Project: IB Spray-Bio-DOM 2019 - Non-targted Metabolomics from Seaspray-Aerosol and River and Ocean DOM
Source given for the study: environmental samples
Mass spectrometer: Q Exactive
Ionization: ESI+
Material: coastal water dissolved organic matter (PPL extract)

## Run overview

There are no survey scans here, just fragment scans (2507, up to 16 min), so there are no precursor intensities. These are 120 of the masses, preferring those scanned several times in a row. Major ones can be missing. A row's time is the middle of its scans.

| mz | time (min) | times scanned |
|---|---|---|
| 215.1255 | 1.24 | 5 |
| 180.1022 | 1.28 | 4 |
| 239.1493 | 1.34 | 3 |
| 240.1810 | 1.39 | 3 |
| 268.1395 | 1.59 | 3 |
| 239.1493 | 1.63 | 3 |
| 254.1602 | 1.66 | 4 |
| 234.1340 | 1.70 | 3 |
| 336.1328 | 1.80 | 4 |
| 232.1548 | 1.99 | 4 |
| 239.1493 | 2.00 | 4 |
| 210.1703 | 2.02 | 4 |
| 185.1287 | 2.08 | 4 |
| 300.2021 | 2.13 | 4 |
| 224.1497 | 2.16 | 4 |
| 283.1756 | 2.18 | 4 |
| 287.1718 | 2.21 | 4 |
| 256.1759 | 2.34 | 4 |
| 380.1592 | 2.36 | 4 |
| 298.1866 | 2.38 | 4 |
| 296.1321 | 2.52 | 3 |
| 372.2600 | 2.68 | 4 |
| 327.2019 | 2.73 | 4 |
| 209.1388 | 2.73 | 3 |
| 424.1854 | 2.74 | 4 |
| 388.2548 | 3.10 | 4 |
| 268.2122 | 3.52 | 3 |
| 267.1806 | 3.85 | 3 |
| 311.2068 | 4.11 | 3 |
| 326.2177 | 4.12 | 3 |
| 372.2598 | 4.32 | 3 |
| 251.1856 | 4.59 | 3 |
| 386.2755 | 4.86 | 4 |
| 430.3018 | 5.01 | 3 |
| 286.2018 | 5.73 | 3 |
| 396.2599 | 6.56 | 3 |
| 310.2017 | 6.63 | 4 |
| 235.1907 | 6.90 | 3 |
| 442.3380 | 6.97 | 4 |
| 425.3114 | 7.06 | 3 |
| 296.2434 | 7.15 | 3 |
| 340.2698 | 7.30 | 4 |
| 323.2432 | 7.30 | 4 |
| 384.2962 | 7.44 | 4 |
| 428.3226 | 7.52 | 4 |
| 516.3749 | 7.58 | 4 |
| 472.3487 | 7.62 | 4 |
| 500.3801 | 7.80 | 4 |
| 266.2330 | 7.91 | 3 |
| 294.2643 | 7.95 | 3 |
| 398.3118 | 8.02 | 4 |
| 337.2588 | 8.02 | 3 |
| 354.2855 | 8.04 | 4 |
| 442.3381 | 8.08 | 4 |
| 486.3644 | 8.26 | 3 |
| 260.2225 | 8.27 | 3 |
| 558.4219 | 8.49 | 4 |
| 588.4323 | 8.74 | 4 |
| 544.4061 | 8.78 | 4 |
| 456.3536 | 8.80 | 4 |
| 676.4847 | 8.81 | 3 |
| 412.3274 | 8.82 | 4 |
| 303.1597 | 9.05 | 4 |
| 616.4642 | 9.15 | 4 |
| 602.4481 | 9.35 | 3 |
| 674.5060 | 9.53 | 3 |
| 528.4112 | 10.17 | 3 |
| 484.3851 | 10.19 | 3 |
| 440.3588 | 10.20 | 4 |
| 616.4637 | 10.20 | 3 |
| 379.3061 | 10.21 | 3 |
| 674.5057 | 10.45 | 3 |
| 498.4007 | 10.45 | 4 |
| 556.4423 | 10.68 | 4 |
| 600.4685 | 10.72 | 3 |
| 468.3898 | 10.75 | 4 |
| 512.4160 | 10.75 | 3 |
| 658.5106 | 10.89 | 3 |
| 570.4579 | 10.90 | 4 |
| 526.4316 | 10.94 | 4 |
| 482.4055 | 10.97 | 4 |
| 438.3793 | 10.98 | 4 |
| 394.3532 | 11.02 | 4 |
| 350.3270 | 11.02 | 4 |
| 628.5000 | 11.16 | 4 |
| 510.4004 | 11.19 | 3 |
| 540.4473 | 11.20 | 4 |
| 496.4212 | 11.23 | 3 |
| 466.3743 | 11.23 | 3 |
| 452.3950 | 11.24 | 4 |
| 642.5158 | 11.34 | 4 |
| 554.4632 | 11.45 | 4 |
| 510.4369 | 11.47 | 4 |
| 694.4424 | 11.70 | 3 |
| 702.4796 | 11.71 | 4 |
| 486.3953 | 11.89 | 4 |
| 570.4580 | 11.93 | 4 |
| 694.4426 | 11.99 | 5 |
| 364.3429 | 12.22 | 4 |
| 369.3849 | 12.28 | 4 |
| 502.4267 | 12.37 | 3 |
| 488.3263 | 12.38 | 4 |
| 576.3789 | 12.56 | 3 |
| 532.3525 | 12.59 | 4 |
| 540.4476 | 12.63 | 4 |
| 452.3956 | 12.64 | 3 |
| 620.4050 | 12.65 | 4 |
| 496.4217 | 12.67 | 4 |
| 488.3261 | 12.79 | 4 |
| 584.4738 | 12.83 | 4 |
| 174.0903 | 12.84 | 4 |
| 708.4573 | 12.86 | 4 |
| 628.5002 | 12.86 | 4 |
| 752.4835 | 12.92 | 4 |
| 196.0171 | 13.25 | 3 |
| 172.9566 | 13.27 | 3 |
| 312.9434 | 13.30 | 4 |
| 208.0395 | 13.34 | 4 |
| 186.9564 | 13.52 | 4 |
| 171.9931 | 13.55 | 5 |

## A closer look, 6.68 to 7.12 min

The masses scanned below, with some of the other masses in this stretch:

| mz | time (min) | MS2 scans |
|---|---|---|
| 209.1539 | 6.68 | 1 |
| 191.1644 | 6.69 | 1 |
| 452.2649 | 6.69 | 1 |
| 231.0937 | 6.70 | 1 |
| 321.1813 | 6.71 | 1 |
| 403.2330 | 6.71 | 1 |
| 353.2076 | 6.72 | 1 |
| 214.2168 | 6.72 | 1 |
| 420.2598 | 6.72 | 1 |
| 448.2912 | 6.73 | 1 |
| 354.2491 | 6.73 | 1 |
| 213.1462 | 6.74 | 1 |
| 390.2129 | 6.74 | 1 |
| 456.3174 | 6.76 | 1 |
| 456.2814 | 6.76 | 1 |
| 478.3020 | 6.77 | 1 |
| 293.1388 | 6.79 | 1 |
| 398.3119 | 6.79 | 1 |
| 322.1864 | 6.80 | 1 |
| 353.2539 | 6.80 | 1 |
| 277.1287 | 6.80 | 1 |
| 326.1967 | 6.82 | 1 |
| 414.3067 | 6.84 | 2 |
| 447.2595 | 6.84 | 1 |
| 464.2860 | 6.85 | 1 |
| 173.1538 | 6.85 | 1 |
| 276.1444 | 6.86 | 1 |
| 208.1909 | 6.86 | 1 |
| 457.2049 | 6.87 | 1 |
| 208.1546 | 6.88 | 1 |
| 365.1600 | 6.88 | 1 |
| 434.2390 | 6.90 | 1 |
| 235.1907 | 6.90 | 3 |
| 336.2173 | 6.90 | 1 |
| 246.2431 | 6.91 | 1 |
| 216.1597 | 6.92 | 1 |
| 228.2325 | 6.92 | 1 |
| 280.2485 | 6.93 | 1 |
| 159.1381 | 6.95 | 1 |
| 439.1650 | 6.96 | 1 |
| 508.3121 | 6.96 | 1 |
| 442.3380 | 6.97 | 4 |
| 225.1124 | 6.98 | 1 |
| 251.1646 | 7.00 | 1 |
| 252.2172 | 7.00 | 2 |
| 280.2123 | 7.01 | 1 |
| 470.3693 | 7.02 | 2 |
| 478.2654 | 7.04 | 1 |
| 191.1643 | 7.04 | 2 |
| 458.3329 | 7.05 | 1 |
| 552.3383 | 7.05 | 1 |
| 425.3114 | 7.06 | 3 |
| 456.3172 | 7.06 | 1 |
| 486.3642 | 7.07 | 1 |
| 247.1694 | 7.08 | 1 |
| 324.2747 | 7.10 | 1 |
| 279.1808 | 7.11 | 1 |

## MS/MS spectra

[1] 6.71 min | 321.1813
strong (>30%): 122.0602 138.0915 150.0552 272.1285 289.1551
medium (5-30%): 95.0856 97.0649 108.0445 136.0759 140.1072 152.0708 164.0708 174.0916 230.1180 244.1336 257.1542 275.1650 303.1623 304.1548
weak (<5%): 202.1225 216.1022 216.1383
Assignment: Ion formula C17H25N2O4+; adduct and structure open.
Fragment ions:
- 304.1548 C17H22NO4+
- 289.1551 C16H21N2O3+
- 272.1285 C16H18NO3+
- 244.1336 C15H18NO2+
- 230.1180 C14H16NO2+
- 216.1383 C14H18NO+
- 216.1022 C13H14NO2+
- 202.1225 C13H16NO+
- 174.0916 C11H12NO+
- 164.0708 C9H10NO2+
- 152.0708 C8H10NO2+
- 150.0552 C8H8NO2+
- 140.1072 C8H14NO+
- 138.0915 C8H12NO+
- 136.0759 C8H10NO+
- 122.0602 C7H8NO+
- 108.0445 C6H6NO+
- 97.0649 C6H9O+
- 95.0856 C7H11+

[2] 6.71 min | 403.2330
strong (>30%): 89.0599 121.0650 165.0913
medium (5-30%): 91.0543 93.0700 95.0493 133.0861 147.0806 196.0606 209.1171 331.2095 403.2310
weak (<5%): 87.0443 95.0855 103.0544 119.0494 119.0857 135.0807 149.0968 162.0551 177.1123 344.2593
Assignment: [M+H]+ of C20H34O8; best candidate, uncertain: OCCOCCOCCOCCOCCOCCOCCOc1ccccc1. Likely class: Phenol ethers.
Structure candidates for C20H34O8 [M+H]+, most likely first:
- OCCOCCOCCOCCOCCOCCOCCOc1ccccc1 (0.69)
- other (0.31)
Fragment ions:
- 403.2310 C20H35O8+ precursor
- 209.1171 C12H17O3+
- 165.0913 C10H13O2+
- 147.0806 C10H11O+
- 121.0650 C8H9O+
- 95.0493 C6H7O+
- 93.0700 C7H9+
- 91.0543 C7H7+
- 89.0599 C4H9O2+
- 87.0443 C4H7O2+

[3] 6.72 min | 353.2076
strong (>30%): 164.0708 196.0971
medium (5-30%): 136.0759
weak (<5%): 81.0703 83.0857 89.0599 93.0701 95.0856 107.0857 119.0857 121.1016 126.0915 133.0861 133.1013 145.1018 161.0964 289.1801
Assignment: Ion formula probably C18H29N2O5+.
Fragment ions:
- 196.0971 C10H14NO3+
- 164.0708 C9H10NO2+
- 136.0759 C8H10NO+

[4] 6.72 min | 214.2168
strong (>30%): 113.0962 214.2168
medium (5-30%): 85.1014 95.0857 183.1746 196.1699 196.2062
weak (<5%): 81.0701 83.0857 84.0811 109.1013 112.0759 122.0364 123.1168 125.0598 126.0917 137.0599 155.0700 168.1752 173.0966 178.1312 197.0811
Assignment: Ion C13H28NO+, likely [M+H]+ of C13H27NO; structure open.
Structure candidates for C13H27NO [M+H]+, most likely first:
- CCCCCCC(=O)CCCCCNC (in silico) (0.11)
- other (0.89)
Fragment ions:
- 214.2168 C13H28NO+ precursor
- 196.2062 C13H26N+
- 183.1746 C12H23O+
- 113.0962 C7H13O+
- 109.1013 C8H13+
- 95.0857 C7H11+
- 85.1014 C6H13+
- 84.0811 C5H10N+
- 81.0701 C6H9+

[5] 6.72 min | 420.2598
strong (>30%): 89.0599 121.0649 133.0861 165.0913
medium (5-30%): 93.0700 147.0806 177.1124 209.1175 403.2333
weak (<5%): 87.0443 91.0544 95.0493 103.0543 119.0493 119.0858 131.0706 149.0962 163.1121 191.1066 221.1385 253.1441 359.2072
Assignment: Appears at about the same time as scan 2, and together they fit one molecule, C20H34O8, as [M+H]+ there and [M+NH4]+ here. [M+NH4]+ of C20H34O8, probably OCCOCCOCCOCCOCCOCCOCCOc1ccccc1.
Structure candidates for C20H34O8 [M+NH4]+, most likely first:
- OCCOCCOCCOCCOCCOCCOCCOc1ccccc1 (0.78)
- other (0.22)
Fragment ions:
- 403.2333 C20H35O8+
- 209.1175 C12H17O3+
- 177.1124 C8H17O4+
- 165.0913 C10H13O2+
- 147.0806 C10H11O+
- 121.0649 C8H9O+
- 93.0700 C7H9+
- 91.0544 C7H7+
- 89.0599 C4H9O2+
- 87.0443 C4H7O2+

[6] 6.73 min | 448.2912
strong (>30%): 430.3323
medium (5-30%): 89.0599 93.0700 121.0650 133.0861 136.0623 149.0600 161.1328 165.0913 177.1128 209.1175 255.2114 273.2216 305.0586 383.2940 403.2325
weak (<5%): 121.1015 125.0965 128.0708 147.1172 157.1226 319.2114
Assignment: Ion formula probably C22H42NO8+. This spectrum alone may not be enough to confirm it.
Fragment ions:
- 403.2325 C20H35O8+
- 319.2114 C16H31O6+
- 273.2216 C19H29O+
- 255.2114 C19H27+
- 209.1175 C12H17O3+
- 177.1128 C8H17O4+
- 165.0913 C10H13O2+
- 161.1328 C12H17+
- 157.1226 C9H17O2+
- 149.0600 C9H9O2+
- 125.0965 C8H13O+
- 121.0650 C8H9O+
- 93.0700 C7H9+
- 89.0599 C4H9O2+

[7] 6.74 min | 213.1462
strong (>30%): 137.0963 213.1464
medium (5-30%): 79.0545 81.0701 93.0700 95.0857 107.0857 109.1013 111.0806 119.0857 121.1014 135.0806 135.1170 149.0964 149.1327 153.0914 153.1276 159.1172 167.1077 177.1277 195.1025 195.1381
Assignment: Ion formula C10H22NaO3+; adduct and structure open. This ion alone may not settle the call.

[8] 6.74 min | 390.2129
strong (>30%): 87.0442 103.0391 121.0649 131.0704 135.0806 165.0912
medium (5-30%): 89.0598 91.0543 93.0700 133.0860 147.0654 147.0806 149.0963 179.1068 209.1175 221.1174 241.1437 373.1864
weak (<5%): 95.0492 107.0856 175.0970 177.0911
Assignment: [M+NH4]+ of C18H28O8; best candidate, uncertain: O=C(O)COCCOCCOCCOCCOCCOc1ccccc1.
Structure candidates for C18H28O8 [M+NH4]+, most likely first:
- O=C(O)COCCOCCOCCOCCOCCOc1ccccc1 (0.53)
- other (0.47)
Fragment ions:
- 373.1864 C18H29O8+
- 241.1437 C13H21O4+
- 209.1175 C12H17O3+
- 179.1068 C11H15O2+
- 177.0911 C11H13O2+
- 175.0970 C8H15O4+
- 165.0912 C10H13O2+
- 149.0963 C10H13O+
- 147.0806 C10H11O+
- 147.0654 C6H11O4+
- 135.0806 C9H11O+
- 131.0704 C6H11O3+
- 121.0649 C8H9O+
- 107.0856 C8H11+
- 103.0391 C4H7O3+
- 95.0492 C6H7O+
- 93.0700 C7H9+
- 91.0543 C7H7+
- 89.0598 C4H9O2+
- 87.0442 C4H7O2+

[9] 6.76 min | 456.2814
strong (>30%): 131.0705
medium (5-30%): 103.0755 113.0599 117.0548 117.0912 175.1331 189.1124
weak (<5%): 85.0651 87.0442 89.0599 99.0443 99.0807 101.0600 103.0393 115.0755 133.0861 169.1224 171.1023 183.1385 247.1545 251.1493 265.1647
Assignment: Ion C20H42NO10+, likely [M+NH4]+ of C20H38O10; structure open.
Fragment ions:
- 247.1545 C12H23O5+
- 189.1124 C9H17O4+
- 175.1331 C9H19O3+
- 131.0705 C6H11O3+
- 117.0912 C6H13O2+
- 117.0548 C5H9O3+
- 113.0599 C6H9O2+
- 103.0755 C5H11O2+

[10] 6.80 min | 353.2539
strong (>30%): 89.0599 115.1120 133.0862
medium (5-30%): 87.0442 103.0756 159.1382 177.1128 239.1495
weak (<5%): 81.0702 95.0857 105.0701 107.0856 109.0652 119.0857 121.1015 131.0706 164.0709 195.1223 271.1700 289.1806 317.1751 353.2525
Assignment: Ion C17H37O7+, likely [M+H]+ of C17H36O7; structure open.
Fragment ions:
- 353.2525 C17H37O7+ precursor
- 239.1495 C10H23O6+
- 177.1128 C8H17O4+
- 159.1382 C9H19O2+
- 115.1120 C7H15O+
- 103.0756 C5H11O2+
- 89.0599 C4H9O2+
- 87.0442 C4H7O2+

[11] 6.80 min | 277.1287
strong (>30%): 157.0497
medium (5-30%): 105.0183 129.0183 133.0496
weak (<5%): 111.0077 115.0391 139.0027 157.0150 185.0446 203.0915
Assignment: Neutral formula C12H20O7 ([M+H]+); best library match Triethyl citrate, SMILES CCOC(=O)CC(O)(CC(=O)OCC)C(=O)OCC.
Fragment ions:
- 203.0915 C9H15O5+
- 157.0497 C7H9O4+
- 133.0496 C5H9O4+
- 129.0183 C5H5O4+
- 115.0391 C5H7O3+
- 105.0183 C3H5O4+

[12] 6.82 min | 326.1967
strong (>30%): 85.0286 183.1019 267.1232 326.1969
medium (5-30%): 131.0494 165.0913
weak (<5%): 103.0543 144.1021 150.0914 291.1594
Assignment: Lipid: CAR 10:3;O (C17H27NO5, [M+H]+). Only the carbons, unsaturation and extra oxygens of the chain are known.
Fragment ions:
- 326.1969 C17H28NO5+ precursor
- 267.1232 C14H19O5+
- 183.1019 C10H15O3+
- 165.0913 C10H13O2+
- 144.1021 C7H14NO2+
- 131.0494 C9H7O+
- 85.0286 C4H5O2+

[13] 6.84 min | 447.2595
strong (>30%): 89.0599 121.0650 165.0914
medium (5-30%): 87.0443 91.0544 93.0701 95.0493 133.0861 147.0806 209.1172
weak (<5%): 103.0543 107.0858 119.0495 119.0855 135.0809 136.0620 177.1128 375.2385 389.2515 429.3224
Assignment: [M+H]+ of C22H38O9; best candidate, uncertain: OCCOCCOCCOCCOCCOCCOCCOCCOc1ccccc1. Likely class: Phenol ethers.
Structure candidates for C22H38O9 [M+H]+, most likely first:
- OCCOCCOCCOCCOCCOCCOCCOCCOc1ccccc1 (0.63)
- other (0.37)
Fragment ions:
- 209.1172 C12H17O3+
- 177.1128 C8H17O4+
- 165.0914 C10H13O2+
- 147.0806 C10H11O+
- 121.0650 C8H9O+
- 119.0855 C9H11+
- 95.0493 C6H7O+
- 93.0701 C7H9+
- 91.0544 C7H7+
- 89.0599 C4H9O2+
- 87.0443 C4H7O2+

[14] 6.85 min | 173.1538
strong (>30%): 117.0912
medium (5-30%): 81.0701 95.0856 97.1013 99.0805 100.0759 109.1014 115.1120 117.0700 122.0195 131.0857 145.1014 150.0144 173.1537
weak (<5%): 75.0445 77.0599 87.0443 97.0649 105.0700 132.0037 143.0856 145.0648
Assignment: Ion C10H21O2+, likely [M+H]+ of C10H20O2; structure open.
Fragment ions:
- 173.1537 C10H21O2+ precursor
- 117.0912 C6H13O2+
- 115.1120 C7H15O+
- 109.1014 C8H13+
- 99.0805 C6H11O+
- 97.1013 C7H13+
- 95.0856 C7H11+
- 81.0701 C6H9+
- 75.0445 C3H7O2+

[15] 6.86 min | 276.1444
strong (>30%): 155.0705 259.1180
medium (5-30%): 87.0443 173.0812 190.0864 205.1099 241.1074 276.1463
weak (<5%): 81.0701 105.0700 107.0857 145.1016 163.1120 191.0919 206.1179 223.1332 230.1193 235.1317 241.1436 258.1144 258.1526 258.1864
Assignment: Ion formula C12H22NO6+; adduct and structure open.
Fragment ions:
- 276.1463 C12H22NO6+ precursor
- 259.1180 C12H19O6+
- 241.1074 C12H17O5+
- 190.0864 C11H12NO2+
- 173.0812 C8H13O4+
- 155.0705 C8H11O3+
- 87.0443 C4H7O2+

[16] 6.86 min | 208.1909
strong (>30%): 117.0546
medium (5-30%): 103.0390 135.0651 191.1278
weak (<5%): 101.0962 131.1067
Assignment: Ion formula probably C10H26NO3+. This scan alone may not settle the call. Some main peaks are unassigned, so the spectrum may be mixed.

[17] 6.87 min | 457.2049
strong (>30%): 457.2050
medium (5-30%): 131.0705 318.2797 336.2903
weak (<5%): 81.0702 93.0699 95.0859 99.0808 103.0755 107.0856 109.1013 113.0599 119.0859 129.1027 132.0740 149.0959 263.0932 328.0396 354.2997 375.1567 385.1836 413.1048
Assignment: Small ions: 149.0959 C10H13O+, 131.0705 C6H11O3+, 129.1027 C6H13N2O+, 119.0859 C9H11+, 113.0599 C6H9O2+, 109.1013 C8H13+, 107.0856 C8H11+, 103.0755 C5H11O2+, 99.0808 C6H11O+, 95.0859 C7H11+, 93.0699 C7H9+, 81.0702 C6H9+.

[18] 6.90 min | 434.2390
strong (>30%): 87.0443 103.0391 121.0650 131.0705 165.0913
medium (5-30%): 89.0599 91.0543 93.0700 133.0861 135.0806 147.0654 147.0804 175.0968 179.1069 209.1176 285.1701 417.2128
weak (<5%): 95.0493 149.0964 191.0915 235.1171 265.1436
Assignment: [M+NH4]+ of C20H32O9; best candidate, uncertain: O=C(O)COCCOCCOCCOCCOCCOCCOc1ccccc1.
Structure candidates for C20H32O9 [M+NH4]+, most likely first:
- O=C(O)COCCOCCOCCOCCOCCOCCOc1ccccc1 (0.53)
- other (0.47)
Fragment ions:
- 417.2128 C20H33O9+
- 285.1701 C15H25O5+
- 209.1176 C12H17O3+
- 179.1069 C11H15O2+
- 175.0968 C8H15O4+
- 165.0913 C10H13O2+
- 149.0964 C10H13O+
- 147.0804 C10H11O+
- 147.0654 C6H11O4+
- 135.0806 C9H11O+
- 131.0705 C6H11O3+
- 121.0650 C8H9O+
- 103.0391 C4H7O3+
- 95.0493 C6H7O+
- 93.0700 C7H9+
- 91.0543 C7H7+
- 89.0599 C4H9O2+
- 87.0443 C4H7O2+

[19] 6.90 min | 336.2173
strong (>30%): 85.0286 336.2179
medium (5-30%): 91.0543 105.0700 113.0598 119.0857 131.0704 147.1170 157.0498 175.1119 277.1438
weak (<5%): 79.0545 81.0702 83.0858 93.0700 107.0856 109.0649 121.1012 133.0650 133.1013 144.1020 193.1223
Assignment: Ion formula C19H30NO4+; adduct and structure open.
Fragment ions:
- 336.2179 C19H30NO4+ precursor
- 277.1438 C16H21O4+
- 175.1119 C12H15O+
- 157.0498 C7H9O4+
- 147.1170 C11H15+
- 131.0704 C6H11O3+
- 119.0857 C9H11+
- 113.0598 C6H9O2+
- 105.0700 C8H9+
- 91.0543 C7H7+
- 85.0286 C4H5O2+

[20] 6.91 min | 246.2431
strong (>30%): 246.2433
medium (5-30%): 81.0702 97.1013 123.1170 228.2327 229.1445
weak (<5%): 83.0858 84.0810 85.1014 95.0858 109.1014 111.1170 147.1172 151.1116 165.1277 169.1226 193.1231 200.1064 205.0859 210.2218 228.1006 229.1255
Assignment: Ion C14H32NO2+, likely [M+H]+ of C14H31NO2; structure open.
Fragment ions:
- 246.2433 C14H32NO2+ precursor
- 228.2327 C14H30NO+
- 210.2218 C14H28N+
- 123.1170 C9H15+
- 111.1170 C8H15+
- 109.1014 C8H13+
- 97.1013 C7H13+
- 95.0858 C7H11+
- 85.1014 C6H13+
- 84.0810 C5H10N+
- 83.0858 C6H11+
- 81.0702 C6H9+

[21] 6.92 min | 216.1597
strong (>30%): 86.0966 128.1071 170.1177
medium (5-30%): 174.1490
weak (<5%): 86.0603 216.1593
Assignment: Ethyl 3-(N-butylacetamido)propionate, CCCCN(CCC(=O)OCC)C(C)=O; C11H21NO3, [M+H]+. No standard was run.
Structure candidates for C11H21NO3 [M+H]+, most likely first:
- Ethyl 3-(N-butylacetamido)propionate, CCCCN(CCC(=O)OCC)C(C)=O (0.96)
- other (0.04)
Fragment ions:
- 216.1593 C11H22NO3+ precursor
- 174.1490 C9H20NO2+
- 170.1177 C9H16NO2+
- 128.1071 C7H14NO+
- 86.0966 C5H12N+

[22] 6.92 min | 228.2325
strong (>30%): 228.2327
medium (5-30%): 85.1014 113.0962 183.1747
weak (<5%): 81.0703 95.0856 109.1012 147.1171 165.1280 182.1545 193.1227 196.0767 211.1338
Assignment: Comes out with scan 20, and the two masses fit one molecule, C14H31NO2, as [M+H]+ there and [M+H-H2O]+ here. So this ion is probably C14H30NO+.
Fragment ions:
- 228.2327 C14H30NO+ precursor
- 183.1747 C12H23O+
- 113.0962 C7H13O+
- 109.1012 C8H13+
- 95.0856 C7H11+
- 85.1014 C6H13+
- 81.0703 C6H9+

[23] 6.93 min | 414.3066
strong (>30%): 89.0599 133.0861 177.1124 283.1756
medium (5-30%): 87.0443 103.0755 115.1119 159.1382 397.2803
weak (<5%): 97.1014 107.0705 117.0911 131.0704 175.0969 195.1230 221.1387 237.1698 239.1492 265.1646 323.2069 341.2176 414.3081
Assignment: Ion C19H44NO8+, likely [M+NH4]+ of C19H40O8; structure open.
Structure candidates for C19H40O8 [M+NH4]+, most likely first:
- CCCCOCC(C)OCCOCCOCCOCCOCCOCCO (in silico) (0.09)
- CCCCOCCCOCCOCCOCCOCCOCCOCCO (in silico) (0.07)
- other (0.84)
Fragment ions:
- 414.3081 C19H44NO8+ precursor
- 397.2803 C19H41O8+
- 283.1756 C12H27O7+
- 177.1124 C8H17O4+
- 159.1382 C9H19O2+
- 115.1119 C7H15O+
- 103.0755 C5H11O2+
- 89.0599 C4H9O2+
- 87.0443 C4H7O2+

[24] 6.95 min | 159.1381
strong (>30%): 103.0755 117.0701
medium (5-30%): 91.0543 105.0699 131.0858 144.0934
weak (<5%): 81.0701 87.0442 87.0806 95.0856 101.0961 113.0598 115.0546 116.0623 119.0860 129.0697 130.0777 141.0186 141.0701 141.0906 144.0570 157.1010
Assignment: Ion C9H19O2+, likely [M+H]+ of C9H18O2; structure open.
Structure candidates for C9H18O2 [M+H]+, most likely first:
- Perlargonic acid, CCCCCCCCC(=O)O (0.09)
- 3,5,5-trimethyl-hexanoic acid, CC(CC(=O)O)CC(C)(C)C (0.06)
- 2-methyloctanoic acid, CCCCCCC(C)C(=O)O (0.06)
- Methyl n-octanoate, CCCCCCCC(=O)OC (0.06)
- 7-methyloctanoic acid, CC(C)CCCCCC(=O)O (0.05)
- other (0.68)
Fragment ions:
- 103.0755 C5H11O2+
- 95.0856 C7H11+
- 87.0442 C4H7O2+

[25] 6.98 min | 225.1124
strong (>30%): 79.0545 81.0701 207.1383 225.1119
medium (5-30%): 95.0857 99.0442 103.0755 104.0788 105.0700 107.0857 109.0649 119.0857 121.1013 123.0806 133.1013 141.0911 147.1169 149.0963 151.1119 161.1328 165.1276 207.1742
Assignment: Ion formula C12H17O4+; adduct and structure open.
Fragment ions:
- 225.1119 C12H17O4+ precursor
- 151.1119 C10H15O+
- 149.0963 C10H13O+
- 147.1169 C11H15+
- 141.0911 C8H13O2+
- 123.0806 C8H11O+
- 121.1013 C9H13+
- 119.0857 C9H11+
- 109.0649 C7H9O+
- 107.0857 C8H11+
- 105.0700 C8H9+
- 103.0755 C5H11O2+
- 99.0442 C5H7O2+
- 95.0857 C7H11+
- 81.0701 C6H9+
- 79.0545 C6H7+

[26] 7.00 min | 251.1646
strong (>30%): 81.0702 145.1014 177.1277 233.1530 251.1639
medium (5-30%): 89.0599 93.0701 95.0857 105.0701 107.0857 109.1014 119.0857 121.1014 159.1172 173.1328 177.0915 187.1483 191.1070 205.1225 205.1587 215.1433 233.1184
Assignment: Ion C15H23O3+, likely [M+H]+ of C15H22O3; structure open.
Fragment ions:
- 251.1639 C15H23O3+ precursor
- 215.1433 C15H19O+
- 205.1587 C14H21O+
- 205.1225 C13H17O2+
- 191.1070 C12H15O2+
- 187.1483 C14H19+
- 177.1277 C12H17O+
- 177.0915 C11H13O2+
- 173.1328 C13H17+
- 159.1172 C12H15+
- 145.1014 C11H13+
- 121.1014 C9H13+
- 119.0857 C9H11+
- 109.1014 C8H13+
- 107.0857 C8H11+
- 105.0701 C8H9+
- 95.0857 C7H11+
- 93.0701 C7H9+
- 81.0702 C6H9+

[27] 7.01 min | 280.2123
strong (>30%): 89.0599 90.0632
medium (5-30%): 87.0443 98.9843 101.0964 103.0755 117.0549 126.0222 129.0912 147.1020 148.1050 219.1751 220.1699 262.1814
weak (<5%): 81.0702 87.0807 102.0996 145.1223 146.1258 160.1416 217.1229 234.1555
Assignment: Ion C13H30NO5+, likely [M+NH4]+ of C13H26O5; structure open.
Fragment ions:
- 147.1020 C7H15O3+
- 129.0912 C7H13O2+
- 117.0549 C5H9O3+
- 103.0755 C5H11O2+
- 101.0964 C6H13O+
- 89.0599 C4H9O2+
- 87.0443 C4H7O2+

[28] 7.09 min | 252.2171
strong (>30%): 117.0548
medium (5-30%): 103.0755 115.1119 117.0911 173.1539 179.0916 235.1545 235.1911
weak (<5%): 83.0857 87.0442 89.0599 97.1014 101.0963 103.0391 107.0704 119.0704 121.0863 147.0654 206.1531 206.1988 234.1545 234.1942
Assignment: Ion formula probably C12H30NO4+. This ion alone may not settle the call.
Fragment ions:
- 235.1911 C12H27O4+
- 173.1539 C10H21O2+
- 117.0911 C6H13O2+
- 117.0548 C5H9O3+
- 115.1119 C7H15O+
- 103.0755 C5H11O2+

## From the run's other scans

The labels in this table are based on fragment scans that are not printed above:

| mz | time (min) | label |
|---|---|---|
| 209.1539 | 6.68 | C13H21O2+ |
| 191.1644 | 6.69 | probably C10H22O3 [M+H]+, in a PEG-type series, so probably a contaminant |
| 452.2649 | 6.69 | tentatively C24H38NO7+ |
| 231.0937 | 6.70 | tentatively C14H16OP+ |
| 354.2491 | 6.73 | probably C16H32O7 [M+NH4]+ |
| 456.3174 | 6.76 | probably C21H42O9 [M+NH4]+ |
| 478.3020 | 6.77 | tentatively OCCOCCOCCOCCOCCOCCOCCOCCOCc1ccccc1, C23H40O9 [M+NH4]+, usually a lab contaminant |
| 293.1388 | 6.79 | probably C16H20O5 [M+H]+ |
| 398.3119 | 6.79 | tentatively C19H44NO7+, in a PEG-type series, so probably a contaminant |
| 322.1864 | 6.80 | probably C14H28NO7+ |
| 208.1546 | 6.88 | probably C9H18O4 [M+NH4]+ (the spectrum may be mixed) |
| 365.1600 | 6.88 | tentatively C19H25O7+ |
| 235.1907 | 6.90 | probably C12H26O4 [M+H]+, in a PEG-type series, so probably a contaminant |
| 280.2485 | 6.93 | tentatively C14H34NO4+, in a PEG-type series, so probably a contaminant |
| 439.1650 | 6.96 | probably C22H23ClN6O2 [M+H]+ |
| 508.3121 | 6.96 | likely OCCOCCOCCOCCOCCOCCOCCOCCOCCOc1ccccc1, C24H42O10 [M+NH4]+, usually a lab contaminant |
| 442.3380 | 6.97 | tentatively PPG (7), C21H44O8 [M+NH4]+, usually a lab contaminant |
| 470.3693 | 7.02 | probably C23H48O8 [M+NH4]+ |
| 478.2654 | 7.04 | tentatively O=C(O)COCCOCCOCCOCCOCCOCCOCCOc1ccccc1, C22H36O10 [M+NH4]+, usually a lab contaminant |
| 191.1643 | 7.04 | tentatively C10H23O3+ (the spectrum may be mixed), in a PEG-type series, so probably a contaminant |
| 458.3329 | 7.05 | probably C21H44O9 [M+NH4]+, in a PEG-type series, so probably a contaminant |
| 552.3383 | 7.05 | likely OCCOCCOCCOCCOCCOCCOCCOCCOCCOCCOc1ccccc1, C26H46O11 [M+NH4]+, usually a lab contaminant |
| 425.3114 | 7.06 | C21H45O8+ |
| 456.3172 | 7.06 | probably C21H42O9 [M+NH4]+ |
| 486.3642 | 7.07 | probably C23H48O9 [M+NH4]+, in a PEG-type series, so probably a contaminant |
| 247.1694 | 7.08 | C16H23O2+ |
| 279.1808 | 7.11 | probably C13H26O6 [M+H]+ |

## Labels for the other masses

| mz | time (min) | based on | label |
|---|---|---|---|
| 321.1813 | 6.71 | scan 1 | C17H25N2O4+ |
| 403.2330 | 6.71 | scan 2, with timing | probably [M+H]+ of the molecule that gives 420.2598 (likely OCCOCCOCCOCCOCCOCCOCCOc1ccccc1), usually a lab contaminant |
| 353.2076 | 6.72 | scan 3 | tentatively C18H29N2O5+ |
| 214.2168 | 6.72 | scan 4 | probably C13H27NO [M+H]+ |
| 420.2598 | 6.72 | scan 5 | likely OCCOCCOCCOCCOCCOCCOCCOc1ccccc1, C20H34O8 [M+NH4]+, usually a lab contaminant |
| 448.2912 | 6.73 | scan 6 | tentatively C22H42NO8+ |
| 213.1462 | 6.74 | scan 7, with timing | probably [M+Na]+ of the molecule that gives 191.1644 (C10H22O3), in a PEG-type series, so probably a contaminant |
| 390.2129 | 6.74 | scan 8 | tentatively O=C(O)COCCOCCOCCOCCOCCOc1ccccc1, C18H28O8 [M+NH4]+, usually a lab contaminant |
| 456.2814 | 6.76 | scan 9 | probably C20H38O10 [M+NH4]+ |
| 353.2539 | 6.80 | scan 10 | probably C17H36O7 [M+H]+, in a PEG-type series, so probably a contaminant |
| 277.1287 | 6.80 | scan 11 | putatively Triethyl citrate, C12H20O7 [M+H]+, usually a lab contaminant |
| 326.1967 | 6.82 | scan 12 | CAR 10:3;O, C17H27NO5 [M+H]+ |
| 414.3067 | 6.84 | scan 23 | probably C19H40O8 [M+NH4]+, in a PEG-type series, so probably a contaminant |
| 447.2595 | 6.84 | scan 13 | tentatively OCCOCCOCCOCCOCCOCCOCCOCCOc1ccccc1, C22H38O9 [M+H]+, usually a lab contaminant |
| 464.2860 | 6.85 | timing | probably [M+NH4]+ of the molecule that gives 447.2595 (tentatively OCCOCCOCCOCCOCCOCCOCCOCCOc1ccccc1), usually a lab contaminant |
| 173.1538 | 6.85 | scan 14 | probably C10H20O2 [M+H]+ |
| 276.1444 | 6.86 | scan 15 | C12H22NO6+ |
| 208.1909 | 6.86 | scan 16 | tentatively C10H26NO3+ (the spectrum may be mixed), in a PEG-type series, so probably a contaminant |
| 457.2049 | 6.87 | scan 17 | unknown |
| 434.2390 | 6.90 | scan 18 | tentatively O=C(O)COCCOCCOCCOCCOCCOCCOc1ccccc1, C20H32O9 [M+NH4]+, usually a lab contaminant |
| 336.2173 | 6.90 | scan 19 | C19H30NO4+ |
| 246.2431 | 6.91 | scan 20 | probably C14H31NO2 [M+H]+ |
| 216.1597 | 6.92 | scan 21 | Ethyl 3-(N-butylacetamido)propionate, C11H21NO3 [M+H]+ |
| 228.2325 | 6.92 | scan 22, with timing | probably [M+H-H2O]+ of the molecule that gives 246.2431 (C14H31NO2) |
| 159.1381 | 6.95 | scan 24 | probably C9H18O2 [M+H]+ |
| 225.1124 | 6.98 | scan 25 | C12H17O4+ |
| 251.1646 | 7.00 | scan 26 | probably C15H22O3 [M+H]+ |
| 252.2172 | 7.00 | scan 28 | tentatively C12H30NO4+, in a PEG-type series, so probably a contaminant |
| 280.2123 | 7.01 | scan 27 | probably C13H26O5 [M+NH4]+ |
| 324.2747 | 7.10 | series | probably an ethoxylated polymer, in a series with steps of C2H4O |

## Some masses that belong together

- At 6.69 min, 2 masses probably come from one molecule, C10H22O3, in a PEG-type series, so probably a contaminant: 191.1644 [M+H]+ and 213.1462 [M+Na]+.
- At 6.72 min, 2 masses probably come from one molecule, likely OCCOCCOCCOCCOCCOCCOCCOc1ccccc1 (C20H34O8), usually a lab contaminant: 420.2598 [M+NH4]+ and 403.2330 [M+H]+.
- At 6.84 min, 2 masses probably come from one molecule, tentatively OCCOCCOCCOCCOCCOCCOCCOCCOc1ccccc1 (C22H38O9), usually a lab contaminant: 447.2595 [M+H]+ and 464.2860 [M+NH4]+.
- At 6.91 min, 2 masses probably come from one molecule, C14H31NO2: 246.2431 [M+H]+ and 228.2325 [M+H-H2O]+.